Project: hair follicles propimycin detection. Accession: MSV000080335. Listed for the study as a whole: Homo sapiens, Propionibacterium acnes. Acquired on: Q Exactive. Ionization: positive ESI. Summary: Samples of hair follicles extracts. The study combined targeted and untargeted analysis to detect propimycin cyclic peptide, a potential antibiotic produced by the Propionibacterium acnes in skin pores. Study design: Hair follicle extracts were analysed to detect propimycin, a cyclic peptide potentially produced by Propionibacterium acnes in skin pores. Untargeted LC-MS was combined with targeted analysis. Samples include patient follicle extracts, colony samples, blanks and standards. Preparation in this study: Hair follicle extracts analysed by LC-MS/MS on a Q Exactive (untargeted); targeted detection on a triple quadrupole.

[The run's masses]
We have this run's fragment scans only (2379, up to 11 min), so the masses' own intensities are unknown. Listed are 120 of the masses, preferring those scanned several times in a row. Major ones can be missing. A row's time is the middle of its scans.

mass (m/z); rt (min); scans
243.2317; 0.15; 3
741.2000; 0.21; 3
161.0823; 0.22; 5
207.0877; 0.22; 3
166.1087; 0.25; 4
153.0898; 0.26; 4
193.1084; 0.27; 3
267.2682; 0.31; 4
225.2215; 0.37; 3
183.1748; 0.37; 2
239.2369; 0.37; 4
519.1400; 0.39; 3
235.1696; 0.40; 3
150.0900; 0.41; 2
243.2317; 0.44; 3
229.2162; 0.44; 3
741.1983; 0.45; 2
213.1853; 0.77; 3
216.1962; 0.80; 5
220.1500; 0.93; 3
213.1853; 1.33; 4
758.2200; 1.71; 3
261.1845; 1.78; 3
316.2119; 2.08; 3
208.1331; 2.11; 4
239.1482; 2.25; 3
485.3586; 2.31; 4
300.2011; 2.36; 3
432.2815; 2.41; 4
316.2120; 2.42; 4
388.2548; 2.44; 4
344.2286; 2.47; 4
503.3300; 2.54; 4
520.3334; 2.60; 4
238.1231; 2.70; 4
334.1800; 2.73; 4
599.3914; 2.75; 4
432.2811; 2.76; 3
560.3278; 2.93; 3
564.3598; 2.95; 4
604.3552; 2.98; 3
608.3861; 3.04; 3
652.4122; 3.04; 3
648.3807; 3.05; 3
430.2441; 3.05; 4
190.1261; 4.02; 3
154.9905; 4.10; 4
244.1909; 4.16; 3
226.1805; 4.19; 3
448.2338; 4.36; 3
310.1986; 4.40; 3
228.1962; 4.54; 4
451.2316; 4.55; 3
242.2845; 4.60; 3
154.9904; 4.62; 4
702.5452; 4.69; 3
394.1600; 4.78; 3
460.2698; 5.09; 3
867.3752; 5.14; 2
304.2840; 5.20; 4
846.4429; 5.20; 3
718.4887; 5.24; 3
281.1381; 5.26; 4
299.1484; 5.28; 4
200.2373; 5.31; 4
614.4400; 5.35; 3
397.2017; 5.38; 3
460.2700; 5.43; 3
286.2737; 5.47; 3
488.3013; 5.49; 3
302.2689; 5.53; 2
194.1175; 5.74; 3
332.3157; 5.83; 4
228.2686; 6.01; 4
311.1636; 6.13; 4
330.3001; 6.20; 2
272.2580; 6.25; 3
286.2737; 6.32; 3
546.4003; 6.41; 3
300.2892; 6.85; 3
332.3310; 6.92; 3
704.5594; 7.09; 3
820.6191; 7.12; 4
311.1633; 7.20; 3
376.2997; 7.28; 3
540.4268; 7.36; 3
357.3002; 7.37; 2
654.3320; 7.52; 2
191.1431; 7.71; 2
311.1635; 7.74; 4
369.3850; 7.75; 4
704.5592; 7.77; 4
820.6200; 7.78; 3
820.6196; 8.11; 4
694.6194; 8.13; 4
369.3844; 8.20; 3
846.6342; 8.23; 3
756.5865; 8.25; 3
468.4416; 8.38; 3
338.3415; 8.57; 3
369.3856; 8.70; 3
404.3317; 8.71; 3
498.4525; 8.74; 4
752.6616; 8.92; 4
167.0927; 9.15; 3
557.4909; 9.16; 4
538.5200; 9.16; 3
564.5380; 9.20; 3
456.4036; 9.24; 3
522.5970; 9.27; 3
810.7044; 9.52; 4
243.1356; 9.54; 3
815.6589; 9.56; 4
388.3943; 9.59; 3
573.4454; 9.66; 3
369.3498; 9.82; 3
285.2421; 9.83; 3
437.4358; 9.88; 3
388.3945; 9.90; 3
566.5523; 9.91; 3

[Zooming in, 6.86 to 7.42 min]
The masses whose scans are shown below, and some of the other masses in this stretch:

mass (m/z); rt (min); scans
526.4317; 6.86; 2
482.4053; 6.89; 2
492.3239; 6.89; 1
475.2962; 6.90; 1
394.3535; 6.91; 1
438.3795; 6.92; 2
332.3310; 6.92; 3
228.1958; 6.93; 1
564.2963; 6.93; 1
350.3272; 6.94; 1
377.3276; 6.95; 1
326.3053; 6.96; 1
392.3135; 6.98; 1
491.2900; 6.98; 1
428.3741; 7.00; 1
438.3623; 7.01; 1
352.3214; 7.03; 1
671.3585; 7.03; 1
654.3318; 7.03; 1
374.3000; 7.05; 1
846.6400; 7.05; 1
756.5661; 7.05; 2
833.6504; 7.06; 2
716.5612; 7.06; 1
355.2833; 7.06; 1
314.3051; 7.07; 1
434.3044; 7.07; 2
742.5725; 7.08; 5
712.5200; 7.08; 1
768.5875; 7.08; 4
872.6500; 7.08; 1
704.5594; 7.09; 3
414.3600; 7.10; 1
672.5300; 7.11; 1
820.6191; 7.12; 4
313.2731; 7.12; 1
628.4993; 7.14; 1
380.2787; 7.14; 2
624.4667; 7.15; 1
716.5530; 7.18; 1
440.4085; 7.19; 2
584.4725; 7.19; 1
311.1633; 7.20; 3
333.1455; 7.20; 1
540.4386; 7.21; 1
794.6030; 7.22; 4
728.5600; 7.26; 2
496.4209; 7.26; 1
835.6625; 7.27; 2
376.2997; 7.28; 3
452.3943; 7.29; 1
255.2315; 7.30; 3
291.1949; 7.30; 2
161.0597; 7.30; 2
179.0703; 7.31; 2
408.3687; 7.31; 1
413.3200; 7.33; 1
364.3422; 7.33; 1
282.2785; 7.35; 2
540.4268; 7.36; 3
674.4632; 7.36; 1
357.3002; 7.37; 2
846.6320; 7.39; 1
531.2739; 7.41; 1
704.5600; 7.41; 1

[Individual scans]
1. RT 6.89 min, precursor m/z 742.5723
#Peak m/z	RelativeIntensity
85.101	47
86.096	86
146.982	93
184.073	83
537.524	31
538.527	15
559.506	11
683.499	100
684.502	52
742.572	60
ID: Likely the lipid PC O-34:3 (C42H80NO7P, [M+H]+).
Annotated peaks: 85.101: C6H13+; 86.096: C5H12N+; 184.073: C5H15NO4P+; 537.524: C35H69O3+; 559.506: C37H67O3+; 683.499: C39H72O7P+ (loss of C3H9N); 742.572: C42H81NO7P+ precursor

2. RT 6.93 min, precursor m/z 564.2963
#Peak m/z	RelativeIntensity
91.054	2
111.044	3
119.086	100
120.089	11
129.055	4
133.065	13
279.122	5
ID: Ion formula probably C33H42NO7+.
Annotated peaks: 119.086: C9H11+; 133.065: C9H9O+; 279.122: C15H19O5+

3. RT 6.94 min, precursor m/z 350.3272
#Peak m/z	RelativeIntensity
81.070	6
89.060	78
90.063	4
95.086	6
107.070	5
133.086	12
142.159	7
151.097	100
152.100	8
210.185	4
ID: [M+NH4]+ of C19H40O4; a weak lead is 2-[2-(2-tridecoxyethoxy)ethoxy]ethanol, CCCCCCCCCCCCCOCCOCCOCCO or something close to it. Likely class: Organooxygen compounds.
Annotated peaks: 81.070: C6H9+; 95.086: C7H11+; 107.070: C4H11O3+; 151.097: C6H15O4+

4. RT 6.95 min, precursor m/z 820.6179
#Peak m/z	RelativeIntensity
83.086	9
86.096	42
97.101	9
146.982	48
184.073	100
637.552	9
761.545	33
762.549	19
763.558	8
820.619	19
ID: Precursor loses C3H9N to 761.545. By mass alone: 97.101 C7H13+, 86.096 C5H12N+, 83.086 C6H11+.

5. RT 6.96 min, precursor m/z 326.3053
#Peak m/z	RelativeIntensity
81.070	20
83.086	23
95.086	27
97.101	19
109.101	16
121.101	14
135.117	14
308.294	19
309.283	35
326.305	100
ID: The ion is C20H40NO2+.
Annotated peaks: 81.070: C6H9+; 83.086: C6H11+; 95.086: C7H11+; 97.101: C7H13+; 109.101: C8H13+; 121.101: C9H13+; 135.117: C10H15+; 308.294: C20H38NO+ (loss of H2O); 326.305: C20H40NO2+ precursor

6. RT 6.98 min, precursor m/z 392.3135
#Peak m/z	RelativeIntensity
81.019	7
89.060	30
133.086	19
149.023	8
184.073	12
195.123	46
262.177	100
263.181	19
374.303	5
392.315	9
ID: Ion formula probably C22H43NNaO3+.
Annotated peaks: 262.177: C14H25NNaO2+; 374.303: C22H41NNaO2+ (loss of H2O); 392.315: C22H43NNaO3+ precursor

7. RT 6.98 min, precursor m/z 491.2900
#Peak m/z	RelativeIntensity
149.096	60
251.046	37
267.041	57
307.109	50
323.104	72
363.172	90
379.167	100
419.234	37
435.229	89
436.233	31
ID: Ion C28H44O5P+, likely [M+H]+ of C28H43O5P; structure open.
Annotated peaks: 149.096: C10H13O+; 251.046: C12H12O4P+; 267.041: C12H12O5P+; 307.109: C16H20O4P+; 323.104: C16H20O5P+; 363.172: C20H28O4P+; 379.167: C20H28O5P+; 419.234: C24H36O4P+ (loss of C4H8O); 435.229: C24H36O5P+ (loss of C4H8)

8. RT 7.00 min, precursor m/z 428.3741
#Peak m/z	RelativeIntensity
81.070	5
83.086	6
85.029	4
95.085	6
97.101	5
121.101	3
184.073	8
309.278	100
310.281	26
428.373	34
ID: [M]+ of C25H50NO4; a weak lead is CCCCCCCCC=CCCCCCCCC(=O)OCC[N+](C)(CCO)CCO or something close to it.
Annotated peaks: 81.070: C6H9+; 83.086: C6H11+; 95.085: C7H11+; 97.101: C7H13+; 309.278: C20H37O2+; 428.373: C25H50NO4+ precursor

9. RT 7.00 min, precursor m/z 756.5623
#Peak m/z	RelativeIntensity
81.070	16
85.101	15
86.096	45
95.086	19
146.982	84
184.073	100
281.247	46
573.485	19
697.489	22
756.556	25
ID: Precursor loses C3H9N to 697.489. By mass alone: 95.086 C7H11+, 86.096 C5H12N+, 85.101 C6H13+, 81.070 C6H9+.

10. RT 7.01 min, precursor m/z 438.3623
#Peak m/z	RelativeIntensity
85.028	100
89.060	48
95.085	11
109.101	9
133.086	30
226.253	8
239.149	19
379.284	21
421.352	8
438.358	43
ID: By mass alone: 109.101 C8H13+, 95.085 C7H11+, 89.060 C4H9O2+, 85.028 C4H5O2+.

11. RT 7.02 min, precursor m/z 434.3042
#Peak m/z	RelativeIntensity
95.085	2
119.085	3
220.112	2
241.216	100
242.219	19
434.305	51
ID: Ranked ion formulas (unconfirmed): C29H40NO2+ 0.33; C22H45NO5P+ 0.21.

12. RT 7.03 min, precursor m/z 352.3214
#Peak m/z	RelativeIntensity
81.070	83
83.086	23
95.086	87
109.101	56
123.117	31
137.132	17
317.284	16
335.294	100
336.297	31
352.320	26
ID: Tentatively the lipid FA 22:3 (C22H38O2, [M+NH4]+).
Annotated peaks: 81.070: C6H9+; 83.086: C6H11+; 95.086: C7H11+; 109.101: C8H13+; 123.117: C9H15+; 137.132: C10H17+; 317.284: C22H37O+ (loss of H2O + NH3); 335.294: C22H39O2+ (loss of NH3); 352.320: C22H42NO2+ precursor

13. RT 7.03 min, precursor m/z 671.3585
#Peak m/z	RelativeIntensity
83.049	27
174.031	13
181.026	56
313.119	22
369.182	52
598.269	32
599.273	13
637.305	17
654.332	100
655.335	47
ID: Precursor loses NH3 to 654.332. Ranked ion formulas (unconfirmed): C27H56N2NaO15+ 0.09.

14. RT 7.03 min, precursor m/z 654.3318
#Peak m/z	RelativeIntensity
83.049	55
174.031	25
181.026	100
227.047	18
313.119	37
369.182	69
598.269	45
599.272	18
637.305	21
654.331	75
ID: Ion formula probably C33H54NO8P2+.
Annotated peaks: 83.049: C5H7O+; 174.031: C6H9NO3P+; 181.026: C5H10O5P+; 227.047: C10H12O4P+; 313.119: C15H22O5P+; 369.182: C19H30O5P+; 598.269: C29H46NO8P2+ (loss of C4H8); 637.305: C33H51O8P2+ (loss of NH3); 654.331: C33H54NO8P2+ precursor

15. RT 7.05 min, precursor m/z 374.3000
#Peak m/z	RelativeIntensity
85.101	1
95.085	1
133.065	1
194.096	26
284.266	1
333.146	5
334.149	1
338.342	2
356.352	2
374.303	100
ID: The ion is C22H41NNaO2+. This ion alone may not settle the call.

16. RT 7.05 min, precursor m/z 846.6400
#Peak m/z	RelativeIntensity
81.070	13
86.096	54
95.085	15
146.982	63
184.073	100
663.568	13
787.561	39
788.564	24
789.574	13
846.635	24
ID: Ion formula probably C48H90NNaO7P+.
Annotated peaks: 81.070: C6H9+; 86.096: C5H12N+; 95.085: C7H11+; 146.982: C2H5NaO4P+; 787.561: C45H81NaO7P+ (loss of C3H9N); 788.564: C45H82NaO7P+•; 789.574: C45H83NaO7P+ (loss of C3H7N); 846.635: C48H90NNaO7P+ precursor

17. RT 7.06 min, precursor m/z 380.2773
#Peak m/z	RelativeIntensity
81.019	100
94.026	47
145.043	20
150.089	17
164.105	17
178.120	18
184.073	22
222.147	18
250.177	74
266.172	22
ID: Ion formula probably C20H39NNaO4+. This scan alone may not settle the call.
Annotated peaks: 94.026: C3H5NNaO+; 150.089: C7H13NNaO+; 164.105: C8H15NNaO+; 178.120: C9H17NNaO+; 222.147: C11H21NNaO2+; 250.177: C13H25NNaO2+; 266.172: C13H25NNaO3+

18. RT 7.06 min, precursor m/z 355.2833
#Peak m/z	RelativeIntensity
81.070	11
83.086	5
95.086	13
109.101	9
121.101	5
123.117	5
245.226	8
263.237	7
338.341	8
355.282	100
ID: Ion C21H39O4+, likely [M+H]+ of C21H38O4; structure open.
Annotated peaks: 81.070: C6H9+; 83.086: C6H11+; 95.086: C7H11+; 109.101: C8H13+; 121.101: C9H13+; 123.117: C9H15+; 245.226: C18H29+; 263.237: C18H31O+ (loss of C3H8O3); 355.282: C21H39O4+ precursor

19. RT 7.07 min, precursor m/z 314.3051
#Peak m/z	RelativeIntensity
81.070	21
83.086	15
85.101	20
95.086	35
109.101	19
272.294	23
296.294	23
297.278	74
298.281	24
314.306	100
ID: Likely Heptadecanoyl Ethanolamide, CCCCCCCCCCCCCCCCC(=O)NCCO or a close isomer (C19H39NO2, [M+H]+). Likely class: Organonitrogen compounds.
Annotated peaks: 81.070: C6H9+; 83.086: C6H11+; 85.101: C6H13+; 95.086: C7H11+; 109.101: C8H13+; 272.294: C17H38NO+ (loss of C2H2O); 296.294: C19H38NO+ (loss of H2O); 297.278: C19H37O2+ (loss of NH3); 314.306: C19H40NO2+ precursor
Candidates for C19H39NO2 [M+H]+, with the chance of each: 0.22 Heptadecanoyl Ethanolamide, CCCCCCCCCCCCCCCCC(=O)NCCO; 0.12 N-(3-hydroxypropyl)hexadecanamide, CCCCCCCCCCCCCCCC(=O)NCCCO; 0.66 none of these

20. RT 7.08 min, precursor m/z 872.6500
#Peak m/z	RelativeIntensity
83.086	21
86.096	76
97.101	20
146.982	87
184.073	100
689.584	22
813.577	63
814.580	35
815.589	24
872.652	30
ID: Precursor loses C3H9N to 813.577. By mass alone: 97.101 C7H13+, 86.096 C5H12N+, 83.086 C6H11+.

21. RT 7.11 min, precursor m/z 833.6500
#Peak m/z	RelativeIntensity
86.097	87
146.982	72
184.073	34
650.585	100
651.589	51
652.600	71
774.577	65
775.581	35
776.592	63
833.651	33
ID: Likely the lipid SM 42:3;O2 (C47H91N2O6P, [M+Na]+).
Annotated peaks: 86.097: C5H12N+; 146.982: C2H5NaO4P+; 774.577: C44H82NNaO6P+ (loss of C3H9N); 775.581: C44H83NNaO6P+•; 776.592: C44H84NNaO6P+ (loss of C3H7N); 833.651: C47H91N2NaO6P+ precursor

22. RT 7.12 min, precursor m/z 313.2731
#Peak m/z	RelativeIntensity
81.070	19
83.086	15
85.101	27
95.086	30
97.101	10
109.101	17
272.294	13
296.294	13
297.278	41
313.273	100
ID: The ion is C19H37O3+.
Annotated peaks: 81.070: C6H9+; 83.086: C6H11+; 85.101: C6H13+; 95.086: C7H11+; 97.101: C7H13+; 109.101: C8H13+; 313.273: C19H37O3+ precursor

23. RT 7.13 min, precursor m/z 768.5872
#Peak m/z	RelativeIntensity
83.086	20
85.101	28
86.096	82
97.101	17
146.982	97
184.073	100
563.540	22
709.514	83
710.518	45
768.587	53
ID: Ion formula probably C42H84NNaO7P+. Likely class: Glycerophospholipids.
Annotated peaks: 83.086: C6H11+; 85.101: C6H13+; 86.096: C5H12N+; 97.101: C7H13+; 146.982: C2H5NaO4P+; 709.514: C39H75NaO7P+ (loss of C3H9N); 768.587: C42H84NNaO7P+ precursor

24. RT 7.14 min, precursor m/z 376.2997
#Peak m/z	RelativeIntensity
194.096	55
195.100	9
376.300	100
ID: Ion formula probably C27H38N+.
Annotated peaks: 194.096: C14H12N+; 376.300: C27H38N+ precursor

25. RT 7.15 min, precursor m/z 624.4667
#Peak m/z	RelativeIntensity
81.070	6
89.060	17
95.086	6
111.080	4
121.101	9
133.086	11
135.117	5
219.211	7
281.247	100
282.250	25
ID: Ion C32H66NO10+, likely [M+NH4]+ of C32H62O10; structure open.
Annotated peaks: 81.070: C6H9+; 89.060: C4H9O2+; 95.086: C7H11+; 121.101: C9H13+; 133.086: C6H13O3+; 135.117: C10H15+; 219.211: C16H27+; 281.247: C18H33O2+
Candidates for C32H62O10 [M+NH4]+, with the chance of each: 0.20 CCCCCCC=CCCCCCCCC(=O)OCCOCCOCCOCCOCCOCCOCCOCCO (in silico); 0.80 none of these

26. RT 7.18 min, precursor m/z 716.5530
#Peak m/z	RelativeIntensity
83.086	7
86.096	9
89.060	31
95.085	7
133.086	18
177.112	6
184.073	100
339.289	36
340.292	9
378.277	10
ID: By mass alone: 95.085 C7H11+, 89.060 C4H9O2+, 86.096 C5H12N+, 83.086 C6H11+.

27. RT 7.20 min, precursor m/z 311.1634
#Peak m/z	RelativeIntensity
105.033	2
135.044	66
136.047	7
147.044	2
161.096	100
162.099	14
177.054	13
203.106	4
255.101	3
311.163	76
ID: Avobenzone, C20H22O3, [M+H]+, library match (level 2). SMILES COc1ccc(C(=O)CC(=O)c2ccc(C(C)(C)C)cc2)cc1. Class: Phenylpropanoids and polyketides / Linear 1,3-diarylpropanoids.
Annotated peaks: 105.033: C7H5O+ benzoyl; 135.044: C8H7O2+ methylenedioxybenzyl or methoxybenzoyl; 147.044: C9H7O2+; 161.096: C11H13O+; 177.054: C10H9O3+; 203.106: C13H15O2+; 255.101: C16H15O3+ (loss of C4H8); 311.163: C20H23O3+ precursor

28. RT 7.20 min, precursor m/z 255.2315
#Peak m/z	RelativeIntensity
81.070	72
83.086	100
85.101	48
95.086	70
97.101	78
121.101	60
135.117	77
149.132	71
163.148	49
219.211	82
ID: The ion is C16H31O2+. Likely class: Fatty Acyls.
Annotated peaks: 81.070: C6H9+; 83.086: C6H11+; 85.101: C6H13+; 95.086: C7H11+; 97.101: C7H13+; 121.101: C9H13+; 135.117: C10H15+; 219.211: C16H27+ (loss of 2 H2O)

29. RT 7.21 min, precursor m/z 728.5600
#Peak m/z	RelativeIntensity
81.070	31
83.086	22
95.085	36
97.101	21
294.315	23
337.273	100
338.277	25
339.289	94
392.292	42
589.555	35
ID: Ion C41H79NO7P+, likely [M+H]+ of C41H78NO7P; structure open. Likely class: Glycerophospholipids.
Annotated peaks: 81.070: C6H9+; 83.086: C6H11+; 95.085: C7H11+; 97.101: C7H13+; 294.315: C20H40N+; 337.273: C21H37O3+; 339.289: C21H39O3+; 589.555: C39H73O3+

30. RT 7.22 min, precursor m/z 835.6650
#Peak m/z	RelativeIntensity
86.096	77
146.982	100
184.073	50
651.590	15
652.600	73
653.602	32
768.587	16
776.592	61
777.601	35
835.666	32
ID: Ion C47H93N2NaO6P+, likely [M+Na]+ of C47H93N2O6P; structure open. Likely class: Sphingolipids.
Annotated peaks: 86.096: C5H12N+; 146.982: C2H5NaO4P+; 776.592: C44H84NNaO6P+ (loss of C3H9N); 835.666: C47H93N2NaO6P+ precursor

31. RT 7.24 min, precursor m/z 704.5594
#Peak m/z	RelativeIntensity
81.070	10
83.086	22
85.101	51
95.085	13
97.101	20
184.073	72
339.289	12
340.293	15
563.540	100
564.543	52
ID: The ion is C39H79NO7P+. Likely class: Glycerophospholipids.
Annotated peaks: 81.070: C6H9+; 83.086: C6H11+; 85.101: C6H13+; 95.085: C7H11+; 97.101: C7H13+; 184.073: C5H15NO4P+; 339.289: C21H39O3+; 563.540: C37H71O3+

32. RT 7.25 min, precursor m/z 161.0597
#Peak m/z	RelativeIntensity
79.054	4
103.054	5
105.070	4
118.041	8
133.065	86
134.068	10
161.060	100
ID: The ion is C10H9O2+. May be an in-source fragment.
Annotated peaks: 79.054: C6H7+ (loss of C4H2O2); 103.054: C8H7+ (loss of C2H2O2); 105.070: C8H9+ (loss of C2O2); 133.065: C9H9O+ (loss of CO); 161.060: C10H9O2+ precursor

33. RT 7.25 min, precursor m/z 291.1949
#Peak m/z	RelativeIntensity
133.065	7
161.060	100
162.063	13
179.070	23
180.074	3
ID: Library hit: Octinoxate; C18H26O3; [M+H]+; CCCCC(CC)COC(=O)C=Cc1ccc(OC)cc1. Belongs to Phenylpropanoids and polyketides / Cinnamic acids and derivatives.
Annotated peaks: 133.065: C9H9O+; 161.060: C10H9O2+; 179.070: C10H11O3+

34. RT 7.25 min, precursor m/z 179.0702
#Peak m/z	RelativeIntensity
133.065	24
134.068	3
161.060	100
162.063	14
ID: The ion is C10H11O3+. May be an in-source fragment.
Annotated peaks: 133.065: C9H9O+ (loss of CH2O2); 161.060: C10H9O2+ (loss of H2O)

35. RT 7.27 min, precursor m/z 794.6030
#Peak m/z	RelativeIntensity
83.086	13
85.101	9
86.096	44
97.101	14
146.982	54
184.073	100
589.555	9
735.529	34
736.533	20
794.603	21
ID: The ion is C44H86NNaO7P+.
Annotated peaks: 83.086: C6H11+; 85.101: C6H13+; 86.096: C5H12N+; 97.101: C7H13+; 146.982: C2H5NaO4P+; 735.529: C41H77NaO7P+ (loss of C3H9N); 794.603: C44H86NNaO7P+ precursor

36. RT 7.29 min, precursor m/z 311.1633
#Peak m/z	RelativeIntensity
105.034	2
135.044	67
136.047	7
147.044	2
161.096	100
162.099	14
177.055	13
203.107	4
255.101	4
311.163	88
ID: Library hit: Avobenzone; C20H22O3; [M+H]+; COc1ccc(C(=O)CC(=O)c2ccc(C(C)(C)C)cc2)cc1. Class: Linear 1,3-diarylpropanoids.
Annotated peaks: 105.034: C7H5O+ benzoyl; 135.044: C8H7O2+ methylenedioxybenzyl or methoxybenzoyl; 147.044: C9H7O2+; 161.096: C11H13O+; 177.055: C10H9O3+; 203.107: C13H15O2+; 255.101: C16H15O3+ (loss of C4H8); 311.163: C20H23O3+ precursor

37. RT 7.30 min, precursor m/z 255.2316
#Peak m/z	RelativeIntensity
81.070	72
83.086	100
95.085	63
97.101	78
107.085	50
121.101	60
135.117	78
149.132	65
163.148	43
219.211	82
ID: The ion is C16H31O2+. Likely class: Fatty Acyls.
Annotated peaks: 81.070: C6H9+; 83.086: C6H11+; 95.085: C7H11+; 97.101: C7H13+; 107.085: C8H11+; 121.101: C9H13+; 135.117: C10H15+; 219.211: C16H27+ (loss of 2 H2O)

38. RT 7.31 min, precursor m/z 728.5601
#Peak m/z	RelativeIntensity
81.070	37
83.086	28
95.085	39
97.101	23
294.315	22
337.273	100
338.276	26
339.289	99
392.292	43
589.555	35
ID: Ion C41H79NO7P+, likely [M+H]+ of C41H78NO7P; structure open.
Annotated peaks: 81.070: C6H9+; 83.086: C6H11+; 95.085: C7H11+; 97.101: C7H13+; 294.315: C20H40N+; 337.273: C21H37O3+; 339.289: C21H39O3+; 589.555: C39H73O3+

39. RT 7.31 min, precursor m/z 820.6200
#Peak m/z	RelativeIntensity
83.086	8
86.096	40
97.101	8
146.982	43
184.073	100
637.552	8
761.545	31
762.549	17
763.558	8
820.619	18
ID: Precursor loses C3H9N to 761.545. By mass alone: 97.101 C7H13+, 86.096 C5H12N+, 83.086 C6H11+.

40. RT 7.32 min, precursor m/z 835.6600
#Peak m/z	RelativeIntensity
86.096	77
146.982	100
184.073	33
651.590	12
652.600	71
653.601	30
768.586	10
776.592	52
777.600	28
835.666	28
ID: Ion C47H93N2NaO6P+, likely [M+Na]+ of C47H93N2O6P; structure open. Likely class: Sphingolipids.
Annotated peaks: 86.096: C5H12N+; 146.982: C2H5NaO4P+; 776.592: C44H84NNaO6P+ (loss of C3H9N); 835.666: C47H93N2NaO6P+ precursor

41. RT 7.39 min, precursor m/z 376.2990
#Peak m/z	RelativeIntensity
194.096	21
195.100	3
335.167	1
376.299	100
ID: Ion formula probably C27H38N+.
Annotated peaks: 194.096: C14H12N+; 376.299: C27H38N+ precursor

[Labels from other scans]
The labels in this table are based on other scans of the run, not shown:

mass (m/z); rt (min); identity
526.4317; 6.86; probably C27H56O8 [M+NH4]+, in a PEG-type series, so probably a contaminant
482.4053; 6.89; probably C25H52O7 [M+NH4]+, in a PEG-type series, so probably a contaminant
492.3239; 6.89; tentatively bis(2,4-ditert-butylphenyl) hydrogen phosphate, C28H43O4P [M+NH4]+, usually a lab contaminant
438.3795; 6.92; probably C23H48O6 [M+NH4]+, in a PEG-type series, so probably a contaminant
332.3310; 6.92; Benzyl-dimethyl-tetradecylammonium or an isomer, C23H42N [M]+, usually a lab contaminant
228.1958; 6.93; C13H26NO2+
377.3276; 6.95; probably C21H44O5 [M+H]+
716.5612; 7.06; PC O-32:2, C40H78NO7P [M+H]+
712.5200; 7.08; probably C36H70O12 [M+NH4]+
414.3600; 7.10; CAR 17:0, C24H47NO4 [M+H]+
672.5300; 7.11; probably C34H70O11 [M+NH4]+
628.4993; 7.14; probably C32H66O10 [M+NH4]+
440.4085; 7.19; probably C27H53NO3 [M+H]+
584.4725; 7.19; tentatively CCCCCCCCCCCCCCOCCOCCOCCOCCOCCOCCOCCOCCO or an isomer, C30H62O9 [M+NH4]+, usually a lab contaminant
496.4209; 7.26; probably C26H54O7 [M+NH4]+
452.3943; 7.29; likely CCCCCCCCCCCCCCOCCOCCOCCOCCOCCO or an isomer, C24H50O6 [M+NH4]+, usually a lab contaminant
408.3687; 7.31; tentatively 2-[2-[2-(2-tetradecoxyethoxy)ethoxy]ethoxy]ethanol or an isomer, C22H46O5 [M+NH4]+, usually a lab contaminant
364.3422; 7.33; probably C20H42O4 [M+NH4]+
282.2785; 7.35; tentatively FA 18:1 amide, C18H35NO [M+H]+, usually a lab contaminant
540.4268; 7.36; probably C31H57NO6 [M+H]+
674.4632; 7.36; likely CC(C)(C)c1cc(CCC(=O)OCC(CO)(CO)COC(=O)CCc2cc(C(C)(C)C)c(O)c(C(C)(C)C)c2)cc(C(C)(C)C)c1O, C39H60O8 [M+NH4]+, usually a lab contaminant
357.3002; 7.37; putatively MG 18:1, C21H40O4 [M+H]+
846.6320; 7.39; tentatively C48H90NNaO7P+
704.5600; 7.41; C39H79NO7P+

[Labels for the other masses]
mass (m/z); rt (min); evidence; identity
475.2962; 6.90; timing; probably [M+H]+ of the molecule that gives 492.3239 (C28H43O4P), usually a lab contaminant
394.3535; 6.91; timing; probably [M+NH4]+ of the molecule that gives 377.3276 (C21H44O5)
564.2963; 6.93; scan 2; tentatively C33H42NO7+
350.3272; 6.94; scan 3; tentatively 2-[2-(2-tridecoxyethoxy)ethoxy]ethanol or an isomer, C19H40O4 [M+NH4]+, usually a lab contaminant
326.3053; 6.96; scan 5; C20H40NO2+
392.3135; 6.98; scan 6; tentatively C22H43NNaO3+
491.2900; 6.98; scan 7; probably C28H43O5P [M+H]+
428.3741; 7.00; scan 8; tentatively CCCCCCCCC=CCCCCCCCC(=O)OCC[N+](C)(CCO)CCO or an isomer, C25H50NO4 [M]+, usually a lab contaminant
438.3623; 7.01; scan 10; not assigned
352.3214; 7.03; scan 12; tentatively FA 22:3, C22H38O2 [M+NH4]+
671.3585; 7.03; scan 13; not assigned
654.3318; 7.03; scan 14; tentatively C33H54NO8P2+
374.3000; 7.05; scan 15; probably C22H41NNaO2+
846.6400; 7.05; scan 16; tentatively C48H90NNaO7P+
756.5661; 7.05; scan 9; not assigned
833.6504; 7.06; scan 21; likely SM 42:3;O2, C47H91N2O6P [M+Na]+
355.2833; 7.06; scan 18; probably C21H38O4 [M+H]+
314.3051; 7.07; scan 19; likely Heptadecanoyl Ethanolamide or an isomer, C19H39NO2 [M+H]+
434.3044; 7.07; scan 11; not assigned
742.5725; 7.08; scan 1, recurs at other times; likely PC O-34:3, C42H80NO7P [M+H]+ (perhaps background, or a peak's tail)
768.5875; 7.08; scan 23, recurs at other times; tentatively C42H84NNaO7P+ (perhaps background, or a peak's tail)
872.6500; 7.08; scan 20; not assigned
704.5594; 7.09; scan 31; C39H79NO7P+
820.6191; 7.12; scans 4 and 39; not assigned
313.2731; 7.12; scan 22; C19H37O3+
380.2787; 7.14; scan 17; tentatively C20H39NNaO4+
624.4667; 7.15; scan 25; probably C32H62O10 [M+NH4]+
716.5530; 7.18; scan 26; not assigned
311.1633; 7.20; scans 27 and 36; putatively Avobenzone, C20H22O3 [M+H]+
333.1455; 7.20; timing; probably [M+Na]+ of the molecule that gives 311.1633 (putatively Avobenzone)
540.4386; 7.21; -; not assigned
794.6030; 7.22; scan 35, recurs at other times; C44H86NNaO7P+ (perhaps background, or a peak's tail)
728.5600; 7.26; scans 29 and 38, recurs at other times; probably C41H78NO7P [M+H]+ (perhaps background, or a peak's tail)
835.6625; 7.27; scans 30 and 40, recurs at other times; probably C47H93N2O6P [M+Na]+ (perhaps background, or a peak's tail)
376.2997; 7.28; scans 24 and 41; tentatively C27H38N+
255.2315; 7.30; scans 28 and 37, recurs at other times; C16H31O2+ (perhaps background, or a peak's tail)
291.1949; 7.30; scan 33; putatively Octinoxate, C18H26O3 [M+H]+, usually a lab contaminant
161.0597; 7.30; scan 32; C10H9O2+
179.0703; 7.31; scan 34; C10H11O3+
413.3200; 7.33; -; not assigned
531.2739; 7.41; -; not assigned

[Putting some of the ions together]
- At 6.89 min, 2 masses probably come from one molecule, tentatively bis(2,4-ditert-butylphenyl) hydrogen phosphate (C28H43O4P), usually a lab contaminant: 492.3239 [M+NH4]+ and 475.2962 [M+H]+.
- At 6.95 min, 2 masses probably come from one molecule, C21H44O5: 377.3276 [M+H]+ and 394.3535 [M+NH4]+.
- At 7.20 min, 2 masses probably come from one molecule, putatively Avobenzone (C20H22O3): 311.1633 [M+H]+ and 333.1455 [M+Na]+.